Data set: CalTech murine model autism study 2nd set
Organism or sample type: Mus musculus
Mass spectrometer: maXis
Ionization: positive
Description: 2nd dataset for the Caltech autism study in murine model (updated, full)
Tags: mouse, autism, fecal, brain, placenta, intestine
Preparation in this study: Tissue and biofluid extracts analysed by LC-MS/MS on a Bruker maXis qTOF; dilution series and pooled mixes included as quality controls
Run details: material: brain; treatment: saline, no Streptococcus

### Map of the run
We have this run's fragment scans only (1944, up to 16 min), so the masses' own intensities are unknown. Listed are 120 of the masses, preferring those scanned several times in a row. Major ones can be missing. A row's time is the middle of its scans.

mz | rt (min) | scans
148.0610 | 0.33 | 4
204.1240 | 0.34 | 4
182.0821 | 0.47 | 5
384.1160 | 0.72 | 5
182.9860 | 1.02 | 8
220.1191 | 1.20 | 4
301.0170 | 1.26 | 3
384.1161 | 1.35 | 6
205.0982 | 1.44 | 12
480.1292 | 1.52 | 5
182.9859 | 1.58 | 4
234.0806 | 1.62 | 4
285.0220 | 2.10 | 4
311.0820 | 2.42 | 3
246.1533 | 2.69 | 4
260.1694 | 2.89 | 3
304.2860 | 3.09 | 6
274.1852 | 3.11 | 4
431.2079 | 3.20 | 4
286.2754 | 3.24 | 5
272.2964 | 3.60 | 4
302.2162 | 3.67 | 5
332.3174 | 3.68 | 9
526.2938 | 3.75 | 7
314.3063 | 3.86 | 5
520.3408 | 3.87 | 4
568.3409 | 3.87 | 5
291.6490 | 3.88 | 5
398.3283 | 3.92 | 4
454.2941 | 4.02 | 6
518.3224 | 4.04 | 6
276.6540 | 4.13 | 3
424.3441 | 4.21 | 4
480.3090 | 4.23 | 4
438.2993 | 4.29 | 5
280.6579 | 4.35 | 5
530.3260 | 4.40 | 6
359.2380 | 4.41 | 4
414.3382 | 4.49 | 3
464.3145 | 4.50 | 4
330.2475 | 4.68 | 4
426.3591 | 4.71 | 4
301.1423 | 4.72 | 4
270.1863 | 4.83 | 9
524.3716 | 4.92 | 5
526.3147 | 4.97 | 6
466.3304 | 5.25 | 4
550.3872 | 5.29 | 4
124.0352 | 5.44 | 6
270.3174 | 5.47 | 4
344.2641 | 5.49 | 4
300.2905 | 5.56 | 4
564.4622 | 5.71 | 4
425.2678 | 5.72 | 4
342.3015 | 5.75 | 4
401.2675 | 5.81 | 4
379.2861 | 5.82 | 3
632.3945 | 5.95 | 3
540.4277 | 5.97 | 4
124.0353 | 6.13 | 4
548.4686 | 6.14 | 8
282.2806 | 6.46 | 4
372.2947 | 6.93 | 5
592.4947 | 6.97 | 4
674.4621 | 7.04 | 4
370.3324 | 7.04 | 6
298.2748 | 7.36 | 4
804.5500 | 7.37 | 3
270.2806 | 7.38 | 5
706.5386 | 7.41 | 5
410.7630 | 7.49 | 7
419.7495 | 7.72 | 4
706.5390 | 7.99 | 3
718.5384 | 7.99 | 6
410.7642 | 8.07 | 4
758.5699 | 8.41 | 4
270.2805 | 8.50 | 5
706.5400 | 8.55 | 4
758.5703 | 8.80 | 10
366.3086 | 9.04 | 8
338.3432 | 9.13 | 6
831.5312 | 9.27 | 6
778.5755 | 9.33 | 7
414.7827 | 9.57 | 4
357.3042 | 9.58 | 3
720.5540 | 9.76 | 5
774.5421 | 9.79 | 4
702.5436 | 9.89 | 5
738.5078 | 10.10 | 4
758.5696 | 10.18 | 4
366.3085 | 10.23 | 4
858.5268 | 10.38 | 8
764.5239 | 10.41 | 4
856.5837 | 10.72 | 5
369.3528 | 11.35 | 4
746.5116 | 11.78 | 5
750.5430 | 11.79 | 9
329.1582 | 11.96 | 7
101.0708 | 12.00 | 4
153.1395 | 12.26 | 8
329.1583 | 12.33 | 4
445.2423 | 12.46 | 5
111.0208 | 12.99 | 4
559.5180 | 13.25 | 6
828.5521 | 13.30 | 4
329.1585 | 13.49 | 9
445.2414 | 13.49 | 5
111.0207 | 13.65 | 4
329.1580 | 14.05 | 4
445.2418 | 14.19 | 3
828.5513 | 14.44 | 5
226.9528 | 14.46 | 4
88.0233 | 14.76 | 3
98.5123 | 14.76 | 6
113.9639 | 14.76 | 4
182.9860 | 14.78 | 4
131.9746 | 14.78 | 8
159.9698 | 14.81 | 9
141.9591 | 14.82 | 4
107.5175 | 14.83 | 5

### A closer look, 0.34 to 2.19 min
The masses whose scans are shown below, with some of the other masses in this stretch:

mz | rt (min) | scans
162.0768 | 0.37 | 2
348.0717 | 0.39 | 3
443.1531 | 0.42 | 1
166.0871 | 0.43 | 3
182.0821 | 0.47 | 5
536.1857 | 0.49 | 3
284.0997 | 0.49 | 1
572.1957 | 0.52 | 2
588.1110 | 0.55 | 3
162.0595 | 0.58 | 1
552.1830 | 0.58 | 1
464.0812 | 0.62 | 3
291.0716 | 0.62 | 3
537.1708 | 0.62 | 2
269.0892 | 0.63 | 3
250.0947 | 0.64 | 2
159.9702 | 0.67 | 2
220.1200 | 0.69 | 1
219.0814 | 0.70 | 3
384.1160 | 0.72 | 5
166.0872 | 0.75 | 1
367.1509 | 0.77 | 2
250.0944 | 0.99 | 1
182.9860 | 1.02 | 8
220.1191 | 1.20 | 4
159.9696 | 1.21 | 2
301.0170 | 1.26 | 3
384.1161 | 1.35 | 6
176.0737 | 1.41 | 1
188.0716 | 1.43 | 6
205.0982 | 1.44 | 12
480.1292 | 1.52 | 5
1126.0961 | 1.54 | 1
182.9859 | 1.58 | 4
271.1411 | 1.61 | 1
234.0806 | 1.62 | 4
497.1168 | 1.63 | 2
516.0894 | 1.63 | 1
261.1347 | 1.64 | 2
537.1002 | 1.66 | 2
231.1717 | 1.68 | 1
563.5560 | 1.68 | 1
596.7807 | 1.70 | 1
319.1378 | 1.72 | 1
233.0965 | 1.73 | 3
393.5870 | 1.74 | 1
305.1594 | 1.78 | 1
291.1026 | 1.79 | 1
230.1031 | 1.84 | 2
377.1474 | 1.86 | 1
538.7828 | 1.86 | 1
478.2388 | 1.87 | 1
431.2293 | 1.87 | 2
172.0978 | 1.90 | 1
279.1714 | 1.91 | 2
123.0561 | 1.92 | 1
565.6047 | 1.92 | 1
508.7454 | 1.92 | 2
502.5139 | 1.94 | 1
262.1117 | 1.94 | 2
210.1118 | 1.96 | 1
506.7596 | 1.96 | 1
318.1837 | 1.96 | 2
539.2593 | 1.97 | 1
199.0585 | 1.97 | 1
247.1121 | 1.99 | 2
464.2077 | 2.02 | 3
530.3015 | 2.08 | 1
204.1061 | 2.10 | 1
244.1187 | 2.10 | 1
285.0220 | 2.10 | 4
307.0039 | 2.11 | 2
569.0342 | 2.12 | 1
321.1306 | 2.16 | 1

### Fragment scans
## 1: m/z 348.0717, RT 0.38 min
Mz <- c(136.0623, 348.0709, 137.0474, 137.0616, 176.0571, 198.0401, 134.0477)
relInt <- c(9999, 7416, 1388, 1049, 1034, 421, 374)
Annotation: [M+H]+ of C10H14N5O7P: adenosine 5'-monophosphate, Nc1ncnc2c1ncn2C1OC(COP(=O)(O)O)C(O)C1O, or an isomer much like it. Confidence 0.92. Class: Purine nucleotides.
Peak assignments: 136.0623 = C5H6N5+; 176.0571 = C7H6N5O+ (loss of C3H9O6P); 348.0709 = C10H15N5O7P+ (precursor)
Chance of each structure for C10H14N5O7P [M+H]+: adenosine 5'-monophosphate, Nc1ncnc2c1ncn2C1OC(COP(=O)(O)O)C(O)C1O, p=0.38; 2'-Adenylic acid, Nc1ncnc2c1ncn2C1OC(CO)C(O)C1OP(=O)(O)O, p=0.06; 3'-AMP, Nc1ncnc2c1ncn2C1OC(CO)C(OP(=O)(O)O)C1O, p=0.05; Nc1ncnc2c1ncn2C1(O)OCC(OCP(=O)(O)O)C1O, p=0.04; 7-(5-O-phosphono-ribofuranosyl)-7H-purin-2-amine, N=c1nc2ncn(C3OC(COP(=O)(O)O)C(O)C3O)c2c[nH]1, p=0.04; not listed, p=0.43

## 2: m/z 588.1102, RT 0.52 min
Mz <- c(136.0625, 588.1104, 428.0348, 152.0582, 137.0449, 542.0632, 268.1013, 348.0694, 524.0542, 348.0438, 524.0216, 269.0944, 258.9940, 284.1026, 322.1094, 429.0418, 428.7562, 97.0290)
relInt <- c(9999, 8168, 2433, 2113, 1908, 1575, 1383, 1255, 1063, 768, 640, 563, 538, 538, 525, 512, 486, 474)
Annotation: [M+H]+ of C17H27N5O14P2; a weak lead is CCOC1OC(COP(=O)(O)OP(=O)(O)OCC2OC(n3cnc4c(N)ncnc43)C(O)C2O)C(O)C1O or something close to it. Confidence 0.51.
Peak assignments: 97.0290 = C5H5O2+; 136.0625 = C5H6N5+; 137.0449 = C4H9O5+; 588.1104 = C17H28N5O14P2+ (precursor)
Chance of each structure for C17H27N5O14P2 [M+H]+: Nc1ncnc2c1ncn2C1OC(COP(=O)(O)OP(=O)(O)OC2CC(CO)C(O)C(O)C2O)C(O)C1O, p=0.09; CCOC1OC(COP(=O)(O)OP(=O)(O)OCC2OC(n3cnc4c(N)ncnc43)C(O)C2O)C(O)C1O, p=0.09; Nc1ncnc2c1ncn2C1OC(COP(=O)(O)CP(=O)(O)OC2OC(CO)C(O)C(O)C2O)C(O)C1O, p=0.05; not listed, p=0.77

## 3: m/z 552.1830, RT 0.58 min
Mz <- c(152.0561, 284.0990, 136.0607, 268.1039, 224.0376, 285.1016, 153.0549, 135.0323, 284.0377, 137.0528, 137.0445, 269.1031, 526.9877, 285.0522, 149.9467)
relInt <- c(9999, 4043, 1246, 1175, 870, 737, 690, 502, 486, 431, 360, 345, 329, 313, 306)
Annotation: By mass alone: 153.0549 C8H9O3+. Candidate ion formulas, none certain: C24H30N3O12+ 0.48. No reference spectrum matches.

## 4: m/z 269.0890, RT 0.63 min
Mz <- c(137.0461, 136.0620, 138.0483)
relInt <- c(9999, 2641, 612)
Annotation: C10H12N4O5, seen as [M+H]+; assigned to Inosine, O=c1nc[nH]c2c1ncn2C1OC(CO)C(O)C1O. Confidence 0.91. Class: Purine nucleosides.
Peak assignments: 137.0461 = C5H5N4O+ (loss of C5H8O4)
Chance of each structure for C10H12N4O5 [M+H]+: Inosine, O=c1nc[nH]c2c1ncn2C1OC(CO)C(O)C1O, p=0.91; not listed, p=0.09

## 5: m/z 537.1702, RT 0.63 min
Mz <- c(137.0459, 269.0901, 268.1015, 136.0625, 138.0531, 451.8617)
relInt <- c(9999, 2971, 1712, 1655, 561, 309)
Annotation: Elutes with scan 4, and the two masses fit one molecule, C10H12N4O5, as [M+H]+ there and [2M+H]+ here. That would make the ion C20H25N8O10+.
Peak assignments: 136.0625 = C5H6N5+; 137.0459 = C5H5N4O+; 269.0901 = C11H9N8O+

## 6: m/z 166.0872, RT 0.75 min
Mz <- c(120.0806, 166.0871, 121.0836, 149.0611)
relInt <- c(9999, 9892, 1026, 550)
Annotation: C9H11NO2, seen as [M+H]+; assigned to Phenylalanine, NC(Cc1ccccc1)C(=O)O. Confidence 0.93. Class: Carboxylic acids and derivatives.
Peak assignments: 120.0806 = C8H10N+ phenylalanine immonium; 166.0871 = C9H12NO2+ (precursor)
Chance of each structure for C9H11NO2 [M+H]+: Phenylalanine, NC(Cc1ccccc1)C(=O)O, p=0.93; not listed, p=0.07

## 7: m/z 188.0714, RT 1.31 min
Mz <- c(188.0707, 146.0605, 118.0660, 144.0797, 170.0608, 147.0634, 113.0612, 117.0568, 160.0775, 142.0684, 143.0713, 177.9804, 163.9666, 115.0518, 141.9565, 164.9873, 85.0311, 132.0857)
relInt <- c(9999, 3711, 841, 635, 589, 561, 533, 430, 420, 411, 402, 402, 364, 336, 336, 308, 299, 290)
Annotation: Composition C11H10NO2+; not identified further. Confidence 0.99.
Peak assignments: 117.0568 = C8H7N+•; 118.0660 = C8H8N+ (loss of C3H2O2); 146.0605 = C9H8NO+ (loss of C2H2O); 170.0608 = C11H8NO+ (loss of H2O); 188.0707 = C11H10NO2+ (precursor)

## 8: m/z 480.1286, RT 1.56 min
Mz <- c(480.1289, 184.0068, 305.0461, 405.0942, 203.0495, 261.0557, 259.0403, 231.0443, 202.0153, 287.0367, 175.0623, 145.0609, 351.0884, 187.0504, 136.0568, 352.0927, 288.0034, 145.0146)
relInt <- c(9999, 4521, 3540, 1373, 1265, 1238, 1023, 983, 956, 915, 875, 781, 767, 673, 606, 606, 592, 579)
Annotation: Ion C17H26N3O11S+, likely [M+H]+ of C17H25N3O11S; structure open. Confidence 0.86. Class: Carboxylic acids and derivatives. This scan alone may not settle the call.
Peak assignments: 145.0609 = C5H9N2O3+; 175.0623 = C10H9NO2+•; 184.0068 = C7H6NO3S+; 187.0504 = C10H7N2O2+; 288.0034 = C6H10NO10S+ (loss of C11H16N2O); 351.0884 = C15H17N3O5S+•; 352.0927 = C9H22NO11S+ (loss of C8H4N2); 480.1289 = C17H26N3O11S+ (precursor)

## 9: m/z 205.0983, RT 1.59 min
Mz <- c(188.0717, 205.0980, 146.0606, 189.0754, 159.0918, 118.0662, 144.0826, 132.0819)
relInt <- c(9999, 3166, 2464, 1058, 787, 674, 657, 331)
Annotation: Putatively Tryptophan (C11H12N2O2, [M+H]+): NC(Cc1c[nH]c2ccccc12)C(=O)O The spectrum does not separate it from O=C(O)CNCc1c[nH]c2ccccc12. Belongs to Organoheterocyclic compounds / Indoles and derivatives.
Peak assignments: 118.0662 = C8H8N+ (loss of C3H5NO2); 132.0819 = C9H10N+ (loss of C2H3NO2); 146.0606 = C9H8NO+ (loss of C2H5NO); 159.0918 = C10H11N2+ (loss of CH2O2); 188.0717 = C11H10NO2+ (loss of NH3); 205.0980 = C11H13N2O2+ (precursor)

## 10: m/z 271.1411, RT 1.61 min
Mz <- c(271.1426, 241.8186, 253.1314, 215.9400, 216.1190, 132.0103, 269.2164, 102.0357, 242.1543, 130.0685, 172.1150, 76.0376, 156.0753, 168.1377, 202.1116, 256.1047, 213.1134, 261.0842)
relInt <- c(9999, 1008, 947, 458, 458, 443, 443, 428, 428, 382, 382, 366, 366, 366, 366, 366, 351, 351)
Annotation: Losses from the precursor: H2O to 253.1314. No formula scored well. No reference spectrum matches.

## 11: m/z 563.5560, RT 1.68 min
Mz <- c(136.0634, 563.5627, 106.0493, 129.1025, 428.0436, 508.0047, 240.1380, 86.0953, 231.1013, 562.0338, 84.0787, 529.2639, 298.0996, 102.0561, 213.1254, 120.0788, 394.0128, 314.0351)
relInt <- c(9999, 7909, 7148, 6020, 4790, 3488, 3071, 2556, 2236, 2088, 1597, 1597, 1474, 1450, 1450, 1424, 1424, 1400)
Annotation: By mass alone: 129.1025 C6H13N2O+, 106.0493 C3H8NO3+. No formula scored well. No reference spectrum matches.

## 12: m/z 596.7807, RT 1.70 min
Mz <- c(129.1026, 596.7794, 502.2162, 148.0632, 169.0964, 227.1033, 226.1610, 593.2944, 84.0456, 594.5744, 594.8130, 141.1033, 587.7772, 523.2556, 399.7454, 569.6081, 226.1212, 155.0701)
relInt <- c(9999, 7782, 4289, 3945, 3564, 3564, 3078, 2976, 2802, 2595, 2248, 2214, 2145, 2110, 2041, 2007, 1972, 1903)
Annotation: By mass alone: 141.1033 C7H13N2O+, 129.1026 C6H13N2O+. No formula scored well. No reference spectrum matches.

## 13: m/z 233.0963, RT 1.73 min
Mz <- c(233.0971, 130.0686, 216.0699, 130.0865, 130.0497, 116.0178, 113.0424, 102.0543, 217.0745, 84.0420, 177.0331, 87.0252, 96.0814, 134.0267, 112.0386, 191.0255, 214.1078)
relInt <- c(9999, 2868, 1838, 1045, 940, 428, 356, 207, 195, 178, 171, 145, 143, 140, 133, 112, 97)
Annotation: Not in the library, but it fragments like Cys-gly (NC(CS)C(O)=NCC(=O)O) offset by +54.0470 = +C4H6. So [M+H]+ of C9H16N2O3S. Treat the relationship as a lead only.
Peak assignments: 112.0386 = C5H6NO2+ (loss of C4H11NOS); 113.0424 = C6H9S+ (loss of C3H8N2O3); 130.0497 = C5H8NO3+ (loss of C4H9NS); 130.0686 = C6H12NS+ (loss of C3H5NO3); 130.0865 = C6H12NO2+ (loss of C3H5NOS); 216.0699 = C9H14NO3S+ (loss of NH3); 233.0971 = C9H17N2O3S+ (precursor)

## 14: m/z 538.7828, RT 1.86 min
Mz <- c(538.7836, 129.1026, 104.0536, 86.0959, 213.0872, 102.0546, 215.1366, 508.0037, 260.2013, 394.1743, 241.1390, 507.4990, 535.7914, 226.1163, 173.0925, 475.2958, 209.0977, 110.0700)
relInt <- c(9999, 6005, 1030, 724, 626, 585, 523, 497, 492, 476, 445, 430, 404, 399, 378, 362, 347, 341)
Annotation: By mass alone: 173.0925 C7H13N2O3+, 129.1026 C6H13N2O+, 102.0546 C4H8NO2+, 86.0959 C5H12N+. No formula scored well. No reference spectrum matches.

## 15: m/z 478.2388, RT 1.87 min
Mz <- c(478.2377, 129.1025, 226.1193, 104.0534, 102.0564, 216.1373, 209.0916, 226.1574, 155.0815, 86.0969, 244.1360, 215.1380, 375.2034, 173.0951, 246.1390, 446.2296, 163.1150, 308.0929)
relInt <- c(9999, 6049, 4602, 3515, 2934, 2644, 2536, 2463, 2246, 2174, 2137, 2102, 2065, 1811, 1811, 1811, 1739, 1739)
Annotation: By mass alone: 129.1025 C6H13N2O+, 86.0969 C5H12N+. Commonly read as 86.0969 (leucine or isoleucine immonium), though other structures fit. No formula scored well. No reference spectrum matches.

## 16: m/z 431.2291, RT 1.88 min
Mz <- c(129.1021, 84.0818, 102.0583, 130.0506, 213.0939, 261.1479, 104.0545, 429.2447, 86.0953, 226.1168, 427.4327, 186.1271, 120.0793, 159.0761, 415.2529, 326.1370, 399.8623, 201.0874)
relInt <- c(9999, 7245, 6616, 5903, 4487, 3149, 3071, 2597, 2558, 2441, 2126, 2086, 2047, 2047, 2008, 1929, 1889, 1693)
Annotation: By mass alone: 159.0761 C6H11N2O3+, 130.0506 C5H8NO3+. No formula scored well. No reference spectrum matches.

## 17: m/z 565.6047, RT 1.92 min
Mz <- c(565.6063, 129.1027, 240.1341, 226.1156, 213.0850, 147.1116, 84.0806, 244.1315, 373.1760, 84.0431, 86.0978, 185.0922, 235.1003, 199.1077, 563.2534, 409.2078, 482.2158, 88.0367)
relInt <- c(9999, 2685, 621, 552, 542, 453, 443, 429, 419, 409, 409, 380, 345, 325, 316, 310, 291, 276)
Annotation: By mass alone: 129.1027 C6H13N2O+, 84.0806 C5H10N+. Commonly read as 84.0806 (lysine or pipecolate immonium), though other structures fit. No formula scored well. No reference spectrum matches.

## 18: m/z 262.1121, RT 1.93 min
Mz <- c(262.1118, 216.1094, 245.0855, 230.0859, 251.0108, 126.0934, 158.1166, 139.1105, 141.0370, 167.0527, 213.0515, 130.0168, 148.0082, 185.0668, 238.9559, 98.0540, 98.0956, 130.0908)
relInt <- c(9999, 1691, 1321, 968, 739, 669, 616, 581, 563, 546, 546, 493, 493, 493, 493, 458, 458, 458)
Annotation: Losses from the precursor: NH3 to 245.0855, CH4O to 230.0859. No formula scored well. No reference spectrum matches.

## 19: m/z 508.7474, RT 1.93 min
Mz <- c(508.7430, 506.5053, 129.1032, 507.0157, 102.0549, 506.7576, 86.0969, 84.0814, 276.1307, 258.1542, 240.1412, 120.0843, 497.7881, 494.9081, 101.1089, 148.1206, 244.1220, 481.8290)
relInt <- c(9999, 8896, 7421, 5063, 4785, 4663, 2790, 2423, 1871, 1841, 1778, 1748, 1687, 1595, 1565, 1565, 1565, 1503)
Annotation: By mass alone: 129.1032 C6H13N2O+, 102.0549 C4H8NO2+, 86.0969 C5H12N+, 84.0814 C5H10N+. Commonly read as 86.0969 (leucine or isoleucine immonium), 84.0814 (lysine or pipecolate immonium), though other structures fit. No formula scored well. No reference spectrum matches.

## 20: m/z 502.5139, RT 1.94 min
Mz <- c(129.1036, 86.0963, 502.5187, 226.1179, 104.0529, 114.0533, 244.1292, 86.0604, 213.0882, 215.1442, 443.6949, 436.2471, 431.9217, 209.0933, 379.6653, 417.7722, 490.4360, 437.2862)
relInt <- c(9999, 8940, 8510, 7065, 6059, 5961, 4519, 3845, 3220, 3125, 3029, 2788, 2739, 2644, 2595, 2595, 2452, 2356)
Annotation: By mass alone: 86.0963 C5H12N+, 86.0604 C4H8NO+. Commonly read as 86.0963 (leucine or isoleucine immonium), though other structures fit. No formula scored well. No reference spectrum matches.

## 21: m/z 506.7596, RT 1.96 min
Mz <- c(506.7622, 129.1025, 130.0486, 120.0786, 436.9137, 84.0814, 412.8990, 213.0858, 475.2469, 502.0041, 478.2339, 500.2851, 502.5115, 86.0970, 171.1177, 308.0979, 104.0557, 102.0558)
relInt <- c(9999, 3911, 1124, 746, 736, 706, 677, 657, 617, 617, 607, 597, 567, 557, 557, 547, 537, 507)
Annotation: By mass alone: 171.1177 C13H15+, 129.1025 C6H13N2O+, 102.0558 C4H8NO2+, 86.0970 C5H12N+, 84.0814 C5H10N+. Commonly read as 84.0814 (lysine or pipecolate immonium), though other structures fit. No formula scored well. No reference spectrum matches.

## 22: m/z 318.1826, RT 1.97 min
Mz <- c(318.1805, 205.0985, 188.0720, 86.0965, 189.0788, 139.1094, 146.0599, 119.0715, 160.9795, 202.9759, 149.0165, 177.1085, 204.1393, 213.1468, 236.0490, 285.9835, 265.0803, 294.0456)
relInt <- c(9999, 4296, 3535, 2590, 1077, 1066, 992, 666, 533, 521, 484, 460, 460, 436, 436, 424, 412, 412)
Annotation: Tentative composition C17H24N3O3+. Confidence 0.58. Class: Carboxylic acids and derivatives.
Peak assignments: 86.0965 = C5H12N+; 119.0715 = C5H11O3+ (loss of C12H13N3); 146.0599 = C9H8NO+ (loss of C8H16N2O2); 189.0788 = C11H11NO2+•; 204.1393 = C13H18NO+ (loss of C4H6N2O2); 205.0985 = C11H13N2O2+ (loss of C6H11NO); 318.1805 = C17H24N3O3+ (precursor)

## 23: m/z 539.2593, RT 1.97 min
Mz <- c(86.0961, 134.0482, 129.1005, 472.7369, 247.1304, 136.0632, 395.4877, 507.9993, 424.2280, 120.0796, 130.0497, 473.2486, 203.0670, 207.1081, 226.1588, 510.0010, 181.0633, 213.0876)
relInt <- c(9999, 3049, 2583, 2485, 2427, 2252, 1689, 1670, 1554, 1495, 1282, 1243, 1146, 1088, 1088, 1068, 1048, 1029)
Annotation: By mass alone: 130.0497 C5H8NO3+, 86.0961 C5H12N+. Commonly read as 86.0961 (leucine or isoleucine immonium), though other structures fit. No formula scored well. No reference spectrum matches.

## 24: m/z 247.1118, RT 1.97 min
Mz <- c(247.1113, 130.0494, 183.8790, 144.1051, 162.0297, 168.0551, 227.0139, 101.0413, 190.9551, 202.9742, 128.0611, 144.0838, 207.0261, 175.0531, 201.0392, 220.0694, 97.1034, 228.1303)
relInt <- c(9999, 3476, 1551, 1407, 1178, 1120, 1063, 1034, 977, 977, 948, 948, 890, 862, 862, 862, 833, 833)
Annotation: Tentative composition C10H19N2O3S+. This scan alone may not settle the call.

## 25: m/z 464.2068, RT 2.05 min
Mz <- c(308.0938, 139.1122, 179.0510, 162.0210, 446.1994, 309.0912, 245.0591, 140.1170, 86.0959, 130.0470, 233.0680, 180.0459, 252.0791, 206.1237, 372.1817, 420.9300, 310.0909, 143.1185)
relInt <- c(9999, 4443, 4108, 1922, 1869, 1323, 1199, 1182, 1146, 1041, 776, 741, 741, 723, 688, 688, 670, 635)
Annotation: Likely 4-hydroxynonenal glutathione, CCCCCC(O)C(CC=O)SCC(NC(=O)CCC(N)C(=O)O)C(=O)NCC(=O)O or a close isomer (C19H33N3O8S, [M+H]+). Confidence 0.77. Class: Carboxylic acids and derivatives.
Peak assignments: 86.0959 = C5H12N+; 139.1122 = C9H15O+; 143.1185 = C7H15N2O+; 179.0510 = C8H9N3S+•; 372.1817 = C13H30N3O7S+ (loss of C6H4O)

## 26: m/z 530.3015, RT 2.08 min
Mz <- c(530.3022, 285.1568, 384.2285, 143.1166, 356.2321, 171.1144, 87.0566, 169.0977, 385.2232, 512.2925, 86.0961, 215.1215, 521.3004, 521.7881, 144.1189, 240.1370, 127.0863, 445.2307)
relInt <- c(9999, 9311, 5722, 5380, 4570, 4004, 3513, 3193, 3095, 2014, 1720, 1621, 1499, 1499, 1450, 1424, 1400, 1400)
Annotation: Losses from the precursor: H2O to 512.2925. By mass alone: 169.0977 C8H13N2O2+, 86.0961 C5H12N+. Commonly read as 86.0961 (leucine or isoleucine immonium), though other structures fit. No formula scored well. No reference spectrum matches.

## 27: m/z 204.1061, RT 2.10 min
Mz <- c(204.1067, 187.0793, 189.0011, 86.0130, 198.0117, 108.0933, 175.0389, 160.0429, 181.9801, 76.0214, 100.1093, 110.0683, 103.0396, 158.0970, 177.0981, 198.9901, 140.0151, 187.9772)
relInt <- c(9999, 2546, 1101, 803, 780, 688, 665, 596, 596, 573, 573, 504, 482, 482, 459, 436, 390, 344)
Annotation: Composition C9H18NO2S+; not identified further. This scan alone may not settle the call.

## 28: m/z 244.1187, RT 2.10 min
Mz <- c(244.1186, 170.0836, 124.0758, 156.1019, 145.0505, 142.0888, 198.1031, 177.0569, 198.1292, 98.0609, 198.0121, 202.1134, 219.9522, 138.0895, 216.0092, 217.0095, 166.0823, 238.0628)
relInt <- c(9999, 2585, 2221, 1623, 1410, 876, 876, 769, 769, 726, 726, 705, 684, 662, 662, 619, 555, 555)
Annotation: Tentative composition C11H18NO5+. This scan alone may not settle the call.

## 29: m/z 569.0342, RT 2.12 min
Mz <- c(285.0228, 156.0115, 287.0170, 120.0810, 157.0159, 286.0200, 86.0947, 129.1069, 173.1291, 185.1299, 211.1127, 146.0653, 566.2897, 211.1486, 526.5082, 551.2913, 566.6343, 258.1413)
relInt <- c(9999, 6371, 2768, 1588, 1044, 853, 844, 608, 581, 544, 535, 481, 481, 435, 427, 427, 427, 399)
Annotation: Tentative composition C20H19Cl2N8O4S2+. This ion alone may not settle the call. Confidence 0.61.
Peak assignments: 120.0810 = C8H10N+

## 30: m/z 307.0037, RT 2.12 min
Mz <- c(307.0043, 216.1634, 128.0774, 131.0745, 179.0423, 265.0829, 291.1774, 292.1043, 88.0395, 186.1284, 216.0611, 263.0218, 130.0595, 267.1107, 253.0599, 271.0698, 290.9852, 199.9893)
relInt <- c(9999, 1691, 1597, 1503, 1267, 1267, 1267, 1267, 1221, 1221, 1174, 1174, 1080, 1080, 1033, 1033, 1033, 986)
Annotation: Composition C10H9ClN4NaO2S+; not identified further. This ion alone may not settle the call.

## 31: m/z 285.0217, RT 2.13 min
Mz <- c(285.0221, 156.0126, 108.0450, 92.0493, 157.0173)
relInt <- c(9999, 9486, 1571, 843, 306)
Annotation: Tentatively Sulfachloropyridazine, Nc1ccc(S(=O)(=O)Nc2ccc(Cl)nn2)cc1 (C10H9ClN4O2S, [M+H]+). Confidence 0.65. Class: Benzene and substituted derivatives.
Peak assignments: 92.0493 = C6H6N+ (loss of C4H4ClN3O2S); 108.0450 = C6H6NO+ (loss of C4H4ClN3OS); 156.0126 = C6H6NO2S+ (loss of C4H4ClN3); 285.0221 = C10H10ClN4O2S+ (precursor)
Chance of each structure for C10H9ClN4O2S [M+H]+: Sulfachloropyridazine, Nc1ccc(S(=O)(=O)Nc2ccc(Cl)nn2)cc1, p=0.65; Sulfaclozine, Nc1ccc(S(=O)(=O)Nc2cncc(Cl)n2)cc1, p=0.04; not listed, p=0.31

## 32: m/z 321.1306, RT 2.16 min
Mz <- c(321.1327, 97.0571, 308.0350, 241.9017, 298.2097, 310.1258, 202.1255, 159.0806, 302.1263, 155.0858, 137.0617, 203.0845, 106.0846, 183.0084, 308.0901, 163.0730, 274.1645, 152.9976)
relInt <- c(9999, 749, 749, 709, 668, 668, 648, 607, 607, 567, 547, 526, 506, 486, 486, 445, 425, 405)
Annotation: Tentative composition C15H22NaO6+. This ion alone may not settle the call.

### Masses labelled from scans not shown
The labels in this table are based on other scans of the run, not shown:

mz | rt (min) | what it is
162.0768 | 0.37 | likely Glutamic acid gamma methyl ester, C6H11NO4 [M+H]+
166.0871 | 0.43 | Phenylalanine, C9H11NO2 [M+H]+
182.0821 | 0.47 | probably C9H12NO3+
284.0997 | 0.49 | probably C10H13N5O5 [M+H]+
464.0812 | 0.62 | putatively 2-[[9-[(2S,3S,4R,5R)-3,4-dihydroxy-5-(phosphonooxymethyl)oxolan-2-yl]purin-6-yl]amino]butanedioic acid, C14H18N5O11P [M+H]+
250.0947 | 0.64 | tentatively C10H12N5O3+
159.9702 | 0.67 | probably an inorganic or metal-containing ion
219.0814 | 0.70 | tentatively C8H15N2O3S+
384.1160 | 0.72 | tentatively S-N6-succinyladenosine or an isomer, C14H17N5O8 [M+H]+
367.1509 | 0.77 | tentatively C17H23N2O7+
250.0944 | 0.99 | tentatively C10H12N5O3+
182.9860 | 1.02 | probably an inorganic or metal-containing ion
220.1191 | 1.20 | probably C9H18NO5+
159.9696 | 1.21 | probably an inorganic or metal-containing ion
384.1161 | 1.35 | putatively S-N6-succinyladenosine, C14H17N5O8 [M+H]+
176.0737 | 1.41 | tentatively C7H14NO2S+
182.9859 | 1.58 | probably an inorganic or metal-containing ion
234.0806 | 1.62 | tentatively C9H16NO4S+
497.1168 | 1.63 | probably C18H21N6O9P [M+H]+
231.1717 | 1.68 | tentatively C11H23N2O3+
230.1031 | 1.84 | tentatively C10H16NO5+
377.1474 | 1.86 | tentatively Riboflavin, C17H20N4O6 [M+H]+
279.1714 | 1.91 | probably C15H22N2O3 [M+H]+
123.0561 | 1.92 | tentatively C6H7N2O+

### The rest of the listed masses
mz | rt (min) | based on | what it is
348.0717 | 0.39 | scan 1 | adenosine 5'-monophosphate or an isomer, C10H14N5O7P [M+H]+
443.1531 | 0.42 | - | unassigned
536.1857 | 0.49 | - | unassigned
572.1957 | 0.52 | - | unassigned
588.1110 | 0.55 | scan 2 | tentatively CCOC1OC(COP(=O)(O)OP(=O)(O)OCC2OC(n3cnc4c(N)ncnc43)C(O)C2O)C(O)C1O or an isomer, C17H27N5O14P2 [M+H]+
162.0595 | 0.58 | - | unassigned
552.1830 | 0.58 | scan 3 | unassigned
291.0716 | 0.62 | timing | probably [M+Na]+ of the molecule that gives 269.0892 (Inosine)
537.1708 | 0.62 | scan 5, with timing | probably [2M+H]+ of the molecule that gives 269.0892 (Inosine)
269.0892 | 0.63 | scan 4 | Inosine, C10H12N4O5 [M+H]+
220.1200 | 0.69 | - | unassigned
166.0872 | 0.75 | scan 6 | Phenylalanine, C9H11NO2 [M+H]+
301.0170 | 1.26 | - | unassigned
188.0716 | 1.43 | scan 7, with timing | probably [M+H-NH3]+ of the molecule that gives 205.0982 (putatively Tryptophan or an isomer)
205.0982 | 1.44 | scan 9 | putatively Tryptophan or an isomer, C11H12N2O2 [M+H]+
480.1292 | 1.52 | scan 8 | probably C17H25N3O11S [M+H]+
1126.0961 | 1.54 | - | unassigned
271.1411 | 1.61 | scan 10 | unassigned
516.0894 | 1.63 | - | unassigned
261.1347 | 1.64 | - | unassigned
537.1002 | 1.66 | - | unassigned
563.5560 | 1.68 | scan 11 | unassigned
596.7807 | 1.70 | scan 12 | unassigned
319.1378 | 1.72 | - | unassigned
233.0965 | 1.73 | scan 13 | probably C9H16N2O3S [M+H]+
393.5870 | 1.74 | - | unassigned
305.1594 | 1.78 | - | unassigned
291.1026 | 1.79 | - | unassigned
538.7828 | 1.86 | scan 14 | unassigned
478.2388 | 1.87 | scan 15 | unassigned
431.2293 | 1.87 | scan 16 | unassigned
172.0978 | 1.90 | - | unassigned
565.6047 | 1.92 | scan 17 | unassigned
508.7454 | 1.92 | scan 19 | unassigned
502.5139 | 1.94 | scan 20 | unassigned
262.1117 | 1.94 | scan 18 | unassigned
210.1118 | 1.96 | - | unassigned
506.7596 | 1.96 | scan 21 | unassigned
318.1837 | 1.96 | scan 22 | tentatively C17H24N3O3+
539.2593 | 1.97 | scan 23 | unassigned
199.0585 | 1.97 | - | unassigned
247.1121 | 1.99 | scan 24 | tentatively C10H19N2O3S+
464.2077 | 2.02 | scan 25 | likely 4-hydroxynonenal glutathione or an isomer, C19H33N3O8S [M+H]+
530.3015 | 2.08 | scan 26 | unassigned
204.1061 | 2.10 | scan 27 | probably C9H18NO2S+
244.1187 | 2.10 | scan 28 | tentatively C11H18NO5+
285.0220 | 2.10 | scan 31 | tentatively Sulfachloropyridazine, C10H9ClN4O2S [M+H]+, often an added standard
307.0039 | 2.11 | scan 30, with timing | probably [M+Na]+ of the molecule that gives 285.0220 (tentatively Sulfachloropyridazine), often an added standard
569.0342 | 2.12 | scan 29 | tentatively C20H19Cl2N8O4S2+
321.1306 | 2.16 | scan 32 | tentatively C15H22NaO6+

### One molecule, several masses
- At 0.63 min, 3 masses probably come from one molecule, Inosine (C10H12N4O5): 269.0892 [M+H]+, 291.0716 [M+Na]+ and 537.1708 [2M+H]+.
- At 1.44 min, 2 masses probably come from one molecule, putatively Tryptophan or an isomer (C11H12N2O2): 205.0982 [M+H]+ and 188.0716 [M+H-NH3]+.
- At 2.10 min, 2 masses probably come from one molecule, tentatively Sulfachloropyridazine (C10H9ClN4O2S), often an added standard: 285.0220 [M+H]+ and 307.0039 [M+Na]+.